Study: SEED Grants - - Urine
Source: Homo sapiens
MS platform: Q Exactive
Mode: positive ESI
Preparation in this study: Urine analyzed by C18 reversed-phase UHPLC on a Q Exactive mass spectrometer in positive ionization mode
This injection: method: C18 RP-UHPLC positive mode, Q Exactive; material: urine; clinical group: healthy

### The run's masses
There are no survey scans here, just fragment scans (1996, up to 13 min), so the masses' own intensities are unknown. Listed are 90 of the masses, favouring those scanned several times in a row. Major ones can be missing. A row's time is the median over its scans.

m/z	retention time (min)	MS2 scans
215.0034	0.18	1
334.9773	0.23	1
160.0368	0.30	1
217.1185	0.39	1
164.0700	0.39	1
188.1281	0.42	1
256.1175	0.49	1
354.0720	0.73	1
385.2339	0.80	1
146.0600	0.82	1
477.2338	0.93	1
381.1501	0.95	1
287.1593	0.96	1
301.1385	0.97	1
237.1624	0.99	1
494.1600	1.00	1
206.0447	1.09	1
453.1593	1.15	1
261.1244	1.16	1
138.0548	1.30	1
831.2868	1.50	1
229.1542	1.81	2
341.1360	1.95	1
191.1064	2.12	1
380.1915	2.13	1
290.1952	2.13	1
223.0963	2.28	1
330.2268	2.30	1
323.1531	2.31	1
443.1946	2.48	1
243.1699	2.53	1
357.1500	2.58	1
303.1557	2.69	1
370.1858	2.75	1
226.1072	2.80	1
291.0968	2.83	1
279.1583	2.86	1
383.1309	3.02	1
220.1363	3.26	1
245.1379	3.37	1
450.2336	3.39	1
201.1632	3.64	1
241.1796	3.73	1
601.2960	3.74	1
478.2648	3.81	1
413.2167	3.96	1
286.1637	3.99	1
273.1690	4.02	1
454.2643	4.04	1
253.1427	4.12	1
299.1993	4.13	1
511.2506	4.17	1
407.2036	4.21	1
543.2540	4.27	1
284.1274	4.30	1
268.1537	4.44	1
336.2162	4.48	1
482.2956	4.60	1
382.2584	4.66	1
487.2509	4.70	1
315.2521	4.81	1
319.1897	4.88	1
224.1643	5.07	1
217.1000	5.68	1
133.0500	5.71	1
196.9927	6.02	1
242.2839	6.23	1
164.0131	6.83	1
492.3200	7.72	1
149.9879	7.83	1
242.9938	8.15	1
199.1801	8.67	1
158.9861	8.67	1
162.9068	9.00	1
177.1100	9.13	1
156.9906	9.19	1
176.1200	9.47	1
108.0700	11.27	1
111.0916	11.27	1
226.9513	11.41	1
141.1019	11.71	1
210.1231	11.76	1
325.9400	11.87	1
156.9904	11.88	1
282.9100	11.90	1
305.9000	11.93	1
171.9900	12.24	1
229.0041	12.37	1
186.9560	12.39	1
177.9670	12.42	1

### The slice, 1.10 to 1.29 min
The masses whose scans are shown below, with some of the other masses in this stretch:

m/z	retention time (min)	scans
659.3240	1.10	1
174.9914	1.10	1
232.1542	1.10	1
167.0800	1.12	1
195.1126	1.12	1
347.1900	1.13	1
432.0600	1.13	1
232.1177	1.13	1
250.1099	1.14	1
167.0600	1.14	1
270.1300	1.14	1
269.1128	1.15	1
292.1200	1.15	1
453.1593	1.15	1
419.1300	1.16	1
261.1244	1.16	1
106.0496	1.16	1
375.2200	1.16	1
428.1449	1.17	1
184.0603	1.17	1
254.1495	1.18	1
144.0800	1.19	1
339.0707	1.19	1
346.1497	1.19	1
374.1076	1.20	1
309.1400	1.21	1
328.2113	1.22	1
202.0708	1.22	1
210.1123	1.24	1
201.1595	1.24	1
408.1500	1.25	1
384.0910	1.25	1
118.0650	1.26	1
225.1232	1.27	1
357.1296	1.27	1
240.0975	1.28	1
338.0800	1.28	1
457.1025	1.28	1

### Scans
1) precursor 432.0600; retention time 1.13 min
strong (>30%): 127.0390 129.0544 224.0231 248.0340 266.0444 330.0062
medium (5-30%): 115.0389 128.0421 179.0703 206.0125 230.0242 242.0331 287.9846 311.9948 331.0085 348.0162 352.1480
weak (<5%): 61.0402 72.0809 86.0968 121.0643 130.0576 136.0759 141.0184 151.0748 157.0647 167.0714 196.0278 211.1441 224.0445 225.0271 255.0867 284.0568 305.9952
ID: Small ions: 127.0390 C6H7O3+, 115.0389 C5H7O3+.

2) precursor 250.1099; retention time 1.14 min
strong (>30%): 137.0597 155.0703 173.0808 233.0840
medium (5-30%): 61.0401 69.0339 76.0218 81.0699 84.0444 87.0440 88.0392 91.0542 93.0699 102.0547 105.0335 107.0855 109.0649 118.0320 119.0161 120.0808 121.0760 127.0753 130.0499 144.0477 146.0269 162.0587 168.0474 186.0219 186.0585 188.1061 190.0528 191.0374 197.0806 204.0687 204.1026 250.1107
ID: Tentative composition C10H20NO4S+. Confidence 0.81.
Fragment ions:
  69.0339: C4H5O+
  76.0218: C2H6NS+
  81.0699: C6H9+
  84.0444: C4H6NO+
  87.0440: C4H7O2+
  88.0392: C3H6NO2+
  91.0542: C7H7+
  93.0699: C7H9+
  102.0547: C4H8NO2+
  105.0335: C7H5O+
  107.0855: C8H11+
  109.0649: C7H9O+
  118.0320: C4H8NOS+
  119.0161: C4H7O2S+
  120.0808: C8H10N+
  127.0753: C7H11O2+
  130.0499: C5H8NO3+
  137.0597: C8H9O2+
  144.0477: C6H10NOS+
  146.0269: C5H8NO2S+
  155.0703: C8H11O3+
  162.0587: C6H12NO2S+ (C4H8O2 lost)
  168.0474: C8H10NOS+
  173.0808: C8H13O4+ (C2H7NS lost)
  186.0585: C8H12NO2S+
  190.0528: C7H12NO3S+ (C3H8O lost)
  191.0374: C7H11O4S+ (C3H9N lost)
  204.0687: C8H14NO3S+ (C2H6O lost)
  233.0840: C10H17O4S+ (NH3 lost)
  250.1107: C10H20NO4S+ (precursor)

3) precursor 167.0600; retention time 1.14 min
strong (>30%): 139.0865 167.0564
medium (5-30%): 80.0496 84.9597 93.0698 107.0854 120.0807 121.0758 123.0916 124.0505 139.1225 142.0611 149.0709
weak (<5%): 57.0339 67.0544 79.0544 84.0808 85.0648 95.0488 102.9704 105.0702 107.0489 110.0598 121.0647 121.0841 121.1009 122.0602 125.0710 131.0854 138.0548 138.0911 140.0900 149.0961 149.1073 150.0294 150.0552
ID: No confident match or formula.

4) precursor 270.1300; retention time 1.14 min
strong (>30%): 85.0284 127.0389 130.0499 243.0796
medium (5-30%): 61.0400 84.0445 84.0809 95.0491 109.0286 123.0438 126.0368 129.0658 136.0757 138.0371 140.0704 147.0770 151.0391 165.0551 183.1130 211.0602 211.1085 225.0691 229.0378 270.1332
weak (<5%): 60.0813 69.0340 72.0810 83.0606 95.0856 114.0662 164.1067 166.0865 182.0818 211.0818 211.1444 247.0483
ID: Small ions: 130.0499 C5H8NO3+, 85.0284 C4H5O2+, 84.0809 C5H10N+, 84.0445 C4H6NO+. Commonly read as 85.0284 (the acylcarnitine marker), 84.0445 (glutamate or glutamine fragment), though other structures fit.

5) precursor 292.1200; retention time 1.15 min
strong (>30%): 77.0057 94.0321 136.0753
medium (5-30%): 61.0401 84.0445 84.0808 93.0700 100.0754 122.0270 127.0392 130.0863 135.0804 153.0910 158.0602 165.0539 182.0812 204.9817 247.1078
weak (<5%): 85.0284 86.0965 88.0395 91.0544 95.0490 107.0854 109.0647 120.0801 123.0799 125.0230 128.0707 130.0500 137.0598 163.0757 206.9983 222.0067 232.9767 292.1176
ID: Tentative formulas, best first: C12H22NO5S+, score 0.29. Small ions: 135.0804 C9H11O+, 130.0863 C6H12NO2+, 127.0392 C6H7O3+, 93.0700 C7H9+, 84.0808 C5H10N+, 84.0445 C4H6NO+. Commonly read as 84.0445 (glutamate or glutamine fragment), though other structures fit.

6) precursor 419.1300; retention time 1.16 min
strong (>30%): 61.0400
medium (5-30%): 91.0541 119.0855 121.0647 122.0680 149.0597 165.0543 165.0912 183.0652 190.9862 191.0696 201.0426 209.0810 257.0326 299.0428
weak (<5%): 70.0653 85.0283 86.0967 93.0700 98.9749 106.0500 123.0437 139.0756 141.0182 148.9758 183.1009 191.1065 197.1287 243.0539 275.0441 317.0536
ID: Tentative formulas, best first: C17H27N2O6S2+, score 0.22. Small ions: 121.0647 C8H9O+, 119.0855 C9H11+, 91.0541 C7H7+.

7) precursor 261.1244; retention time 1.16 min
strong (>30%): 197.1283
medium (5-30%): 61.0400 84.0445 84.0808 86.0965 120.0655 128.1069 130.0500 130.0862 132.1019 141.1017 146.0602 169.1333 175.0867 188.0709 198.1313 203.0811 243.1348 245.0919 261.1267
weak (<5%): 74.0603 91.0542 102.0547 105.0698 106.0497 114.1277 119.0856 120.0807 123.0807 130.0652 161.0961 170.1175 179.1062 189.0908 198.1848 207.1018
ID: Ion C11H21N2O3S+, likely [M+H]+ of C11H20N2O3S; structure open. Confidence 0.72.
Fragment ions:
  74.0603: C3H8NO+
  84.0445: C4H6NO+
  84.0808: C5H10N+
  86.0965: C5H12N+
  91.0542: C7H7+
  102.0547: C4H8NO2+
  120.0655: C4H10NO3+
  128.1069: C7H14NO+
  130.0500: C5H8NO3+
  130.0862: C6H12NO2+
  132.1019: C6H14NO2+
  141.1017: C7H13N2O+
  146.0602: C9H8NO+
  161.0961: C11H13O+
  169.1333: C9H17N2O+ (C2H4O2S lost)
  175.0867: C10H11N2O+
  197.1283: C10H17N2O2+ (CH4OS lost)
  261.1267: C11H21N2O3S+ (precursor)

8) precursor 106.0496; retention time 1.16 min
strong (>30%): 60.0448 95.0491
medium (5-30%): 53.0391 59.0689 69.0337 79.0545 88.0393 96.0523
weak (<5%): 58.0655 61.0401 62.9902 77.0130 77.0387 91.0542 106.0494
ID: [M+H]+ of C3H7NO3, probably SERINE, NC(CO)C(=O)O. Confidence 0.81.
Candidates for C3H7NO3 [M+H]+, with the chance of each:
  SERINE, NC(CO)C(=O)O (0.81)
  something else (0.19)
Fragment ions:
  60.0448: C2H6NO+ (CH2O2 lost)
  88.0393: C3H6NO2+ (H2O lost)
  106.0494: C3H8NO3+ (precursor)

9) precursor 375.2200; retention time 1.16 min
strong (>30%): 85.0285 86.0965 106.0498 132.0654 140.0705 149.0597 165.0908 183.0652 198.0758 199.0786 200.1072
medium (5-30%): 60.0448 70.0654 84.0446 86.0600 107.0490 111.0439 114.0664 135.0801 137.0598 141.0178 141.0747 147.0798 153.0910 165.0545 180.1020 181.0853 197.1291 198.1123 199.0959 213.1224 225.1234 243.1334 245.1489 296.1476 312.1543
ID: Small ions: 140.0705 C7H10NO2+, 132.0654 C5H10NO3+, 106.0498 C3H8NO3+, 86.0965 C5H12N+, 86.0600 C4H8NO+, 85.0285 C4H5O2+, 84.0446 C4H6NO+, 70.0654 C4H8N+, 60.0448 C2H6NO+. Commonly read as 86.0965 (leucine or isoleucine immonium), though other structures fit.

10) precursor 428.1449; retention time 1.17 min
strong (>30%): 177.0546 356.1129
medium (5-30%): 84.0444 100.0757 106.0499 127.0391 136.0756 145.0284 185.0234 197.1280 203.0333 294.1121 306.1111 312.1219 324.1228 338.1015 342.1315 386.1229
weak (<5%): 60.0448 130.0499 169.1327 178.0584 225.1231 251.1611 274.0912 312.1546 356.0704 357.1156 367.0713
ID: Tentative formulas, best first: C21H22N3O7+, score 0.62. If right, neutral C21H21N3O7, [M+H]+. Under C21H22N3O7+: assigned ions: 386.1229 C20H20NO7+, 356.1129 C19H18NO6+, 338.1015 C19H16NO5+, 324.1228 C19H18NO4+, 312.1219 C18H18NO4+, 306.1111 C19H16NO3+, 294.1121 C18H16NO3+, 203.0333 C11H7O4+, 177.0546 C10H9O3+, 145.0284 C9H5O2+, 136.0756 C8H10NO+, 130.0499 C5H8NO3+, 127.0391 C6H7O3+, 106.0499 C3H8NO3+, 100.0757 C5H10NO+, 84.0444 C4H6NO+.

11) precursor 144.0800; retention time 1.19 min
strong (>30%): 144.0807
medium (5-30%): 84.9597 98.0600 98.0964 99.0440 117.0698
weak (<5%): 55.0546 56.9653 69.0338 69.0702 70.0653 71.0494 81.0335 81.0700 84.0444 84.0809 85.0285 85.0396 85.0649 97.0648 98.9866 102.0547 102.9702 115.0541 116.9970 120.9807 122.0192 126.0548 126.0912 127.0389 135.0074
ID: Tentative composition C10H10N+.

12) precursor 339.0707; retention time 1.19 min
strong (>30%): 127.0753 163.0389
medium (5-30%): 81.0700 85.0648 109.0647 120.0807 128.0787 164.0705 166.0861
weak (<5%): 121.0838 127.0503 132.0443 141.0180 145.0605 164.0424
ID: Losses from the precursor: C6H8O6 to 163.0389. Small ions: 127.0753 C7H11O2+, 120.0807 C8H10N+, 109.0647 C7H9O+, 85.0648 C5H9O+, 81.0700 C6H9+. Commonly read as 120.0807 (phenylalanine immonium), though other structures fit.

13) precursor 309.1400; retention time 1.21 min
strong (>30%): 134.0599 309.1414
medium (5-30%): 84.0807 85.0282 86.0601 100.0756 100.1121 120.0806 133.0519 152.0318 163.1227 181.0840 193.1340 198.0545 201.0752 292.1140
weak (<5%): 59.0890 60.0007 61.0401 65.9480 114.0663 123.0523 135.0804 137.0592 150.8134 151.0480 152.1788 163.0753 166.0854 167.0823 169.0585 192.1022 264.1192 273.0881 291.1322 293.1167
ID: Tentative composition C13H22N2NaO5+. Confidence 0.58.
Fragment ions:
  84.0807: C5H10N+
  85.0282: C4H5O2+
  86.0601: C4H8NO+
  100.0756: C5H10NO+
  100.1121: C6H14N+
  120.0806: C8H10N+
  123.0523: C4H8N2NaO+
  133.0519: C8H7NO+•
  134.0599: C8H8NO+
  135.0804: C9H11O+
  137.0592: C8H9O2+
  151.0480: C5H8N2NaO2+
  152.0318: C5H7NNaO3+
  163.0753: C10H11O2+
  163.1227: C10H15N2+
  166.0854: C9H12NO2+
  169.0585: C5H10N2NaO3+
  181.0840: C8H14NaO3+
  192.1022: C11H14NO2+
  193.1340: C11H17N2O+
  201.0752: C9H13O5+
  264.1192: C12H19NNaO4+ (CH3NO lost)
  291.1322: C13H20N2NaO4+ (H2O lost)
  292.1140: C13H19NNaO5+ (NH3 lost)
  309.1414: C13H22N2NaO5+ (precursor)

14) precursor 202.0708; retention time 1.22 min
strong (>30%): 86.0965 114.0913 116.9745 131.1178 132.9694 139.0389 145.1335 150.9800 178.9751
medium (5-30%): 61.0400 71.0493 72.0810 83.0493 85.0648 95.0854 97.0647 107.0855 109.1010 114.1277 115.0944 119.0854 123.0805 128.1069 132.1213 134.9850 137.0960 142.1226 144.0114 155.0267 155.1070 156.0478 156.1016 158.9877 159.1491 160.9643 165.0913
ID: Ion formula C8H12NO5+; adduct and structure open. This ion alone may not settle the call. Some main peaks are unassigned, so the spectrum may be mixed.

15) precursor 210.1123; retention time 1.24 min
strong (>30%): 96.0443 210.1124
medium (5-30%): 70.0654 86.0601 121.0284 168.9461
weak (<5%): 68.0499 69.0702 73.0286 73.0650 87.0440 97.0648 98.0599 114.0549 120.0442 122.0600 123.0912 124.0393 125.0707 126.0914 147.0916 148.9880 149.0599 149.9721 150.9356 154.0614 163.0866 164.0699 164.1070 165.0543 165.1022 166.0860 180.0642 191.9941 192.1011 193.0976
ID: Ion C11H16NO3+, likely [M+H]+ of C11H15NO3; structure open. Confidence 0.72.
Fragment ions:
  69.0702: C5H9+
  70.0654: C4H8N+
  73.0286: C3H5O2+
  73.0650: C4H9O+
  86.0601: C4H8NO+
  96.0443: C5H6NO+
  98.0599: C5H8NO+
  114.0549: C5H8NO2+ (C6H8O lost)
  120.0442: C7H6NO+ (C4H10O2 lost)
  121.0284: C7H5O2+ (C4H11NO lost)
  122.0600: C7H8NO+ (C4H8O2 lost)
  124.0393: C6H6NO2+ (C5H10O lost)
  126.0914: C7H12NO+ (C4H4O2 lost)
  149.0599: C9H9O2+ (C2H7NO lost)
  164.0699: C9H10NO2+ (C2H6O lost)
  192.1011: C11H14NO2+ (H2O lost)
  210.1124: C11H16NO3+ (precursor)

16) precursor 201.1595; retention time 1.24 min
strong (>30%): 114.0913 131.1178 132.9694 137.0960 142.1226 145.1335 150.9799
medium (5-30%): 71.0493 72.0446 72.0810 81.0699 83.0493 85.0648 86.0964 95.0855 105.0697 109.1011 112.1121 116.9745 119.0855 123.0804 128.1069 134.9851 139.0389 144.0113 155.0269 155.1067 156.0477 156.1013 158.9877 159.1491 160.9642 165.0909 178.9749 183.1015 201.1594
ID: Ion C10H21N2O2+, likely [M+H]+ of C10H20N2O2; structure open. Confidence 0.98.
Fragment ions:
  71.0493: C4H7O+
  72.0446: C3H6NO+
  72.0810: C4H10N+
  81.0699: C6H9+
  83.0493: C5H7O+
  85.0648: C5H9O+
  86.0964: C5H12N+
  95.0855: C7H11+
  105.0697: C8H9+
  109.1011: C8H13+ (C2H8N2O2 lost)
  112.1121: C7H14N+ (C3H7NO2 lost)
  114.0913: C6H12NO+ (C4H9NO lost)
  119.0855: C9H11+
  123.0804: C8H11O+
  128.1069: C7H14NO+ (C3H7NO lost)
  131.1178: C6H15N2O+ (C4H6O lost)
  137.0960: C9H13O+
  142.1226: C8H16NO+ (C2H5NO lost)
  145.1335: C7H17N2O+ (C3H4O lost)
  155.1067: C9H15O2+ (CH6N2 lost)
  156.1013: C8H14NO2+ (C2H7N lost)
  159.1491: C8H19N2O+ (C2H2O lost)
  201.1594: C10H21N2O2+ (precursor)

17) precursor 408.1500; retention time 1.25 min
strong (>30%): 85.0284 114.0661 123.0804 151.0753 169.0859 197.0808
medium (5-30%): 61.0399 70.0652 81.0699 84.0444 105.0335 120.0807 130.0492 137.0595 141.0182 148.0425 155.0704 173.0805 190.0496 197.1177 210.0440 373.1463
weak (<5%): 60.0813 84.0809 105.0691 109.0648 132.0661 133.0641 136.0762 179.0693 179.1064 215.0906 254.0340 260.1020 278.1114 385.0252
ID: Small ions: 155.0704 C8H11O3+, 130.0492 C5H8NO3+, 123.0804 C8H11O+, 120.0807 C8H10N+, 114.0661 C4H8N3O+, 85.0284 C4H5O2+, 84.0444 C4H6NO+, 81.0699 C6H9+, 70.0652 C4H8N+. Commonly read as 120.0807 (phenylalanine immonium), 85.0284 (the acylcarnitine marker), though other structures fit.

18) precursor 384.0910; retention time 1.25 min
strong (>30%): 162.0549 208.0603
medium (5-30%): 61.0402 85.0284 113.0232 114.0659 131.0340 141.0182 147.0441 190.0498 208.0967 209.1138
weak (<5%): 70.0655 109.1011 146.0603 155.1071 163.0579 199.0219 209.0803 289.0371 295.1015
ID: Ion C16H18NO10+, likely [M+H]+ of C16H17NO10; structure open. Confidence 0.95. Class: Organooxygen compounds.
Fragment ions:
  85.0284: C4H5O2+
  113.0232: C5H5O3+
  131.0340: C5H7O4+
  141.0182: C6H5O4+
  147.0441: C9H7O2+
  162.0549: C9H8NO2+
  190.0498: C10H8NO3+
  208.0603: C10H10NO4+
  208.0967: C11H14NO3+

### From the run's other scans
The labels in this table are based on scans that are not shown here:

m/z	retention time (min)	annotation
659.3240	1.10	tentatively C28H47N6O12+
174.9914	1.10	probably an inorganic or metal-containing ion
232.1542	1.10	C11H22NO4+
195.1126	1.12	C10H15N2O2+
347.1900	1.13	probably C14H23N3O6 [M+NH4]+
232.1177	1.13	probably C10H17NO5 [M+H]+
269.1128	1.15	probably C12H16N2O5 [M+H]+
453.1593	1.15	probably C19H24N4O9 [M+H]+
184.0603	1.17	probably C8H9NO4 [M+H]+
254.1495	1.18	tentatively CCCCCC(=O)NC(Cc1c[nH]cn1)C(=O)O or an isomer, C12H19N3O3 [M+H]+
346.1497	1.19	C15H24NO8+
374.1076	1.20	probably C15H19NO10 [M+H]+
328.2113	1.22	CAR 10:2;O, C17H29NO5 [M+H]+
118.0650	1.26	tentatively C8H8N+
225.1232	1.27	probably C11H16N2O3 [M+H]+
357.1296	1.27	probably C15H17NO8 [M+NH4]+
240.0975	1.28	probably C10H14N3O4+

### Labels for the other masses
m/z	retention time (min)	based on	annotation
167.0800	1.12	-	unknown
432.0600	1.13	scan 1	unknown
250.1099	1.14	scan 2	tentatively C10H20NO4S+
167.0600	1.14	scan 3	unknown
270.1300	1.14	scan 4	unknown
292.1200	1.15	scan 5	unknown
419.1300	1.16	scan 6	unknown
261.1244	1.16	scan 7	probably C11H20N2O3S [M+H]+
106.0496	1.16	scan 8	likely SERINE, C3H7NO3 [M+H]+
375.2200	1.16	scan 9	unknown
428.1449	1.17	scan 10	unknown
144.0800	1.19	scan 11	tentatively C10H10N+
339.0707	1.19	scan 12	unknown
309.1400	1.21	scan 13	tentatively C13H22N2NaO5+
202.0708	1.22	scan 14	probably C8H12NO5+ (the spectrum may be mixed)
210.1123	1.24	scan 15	probably C11H15NO3 [M+H]+
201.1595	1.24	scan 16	probably C10H20N2O2 [M+H]+
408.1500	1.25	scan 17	unknown
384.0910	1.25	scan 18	probably C16H17NO10 [M+H]+
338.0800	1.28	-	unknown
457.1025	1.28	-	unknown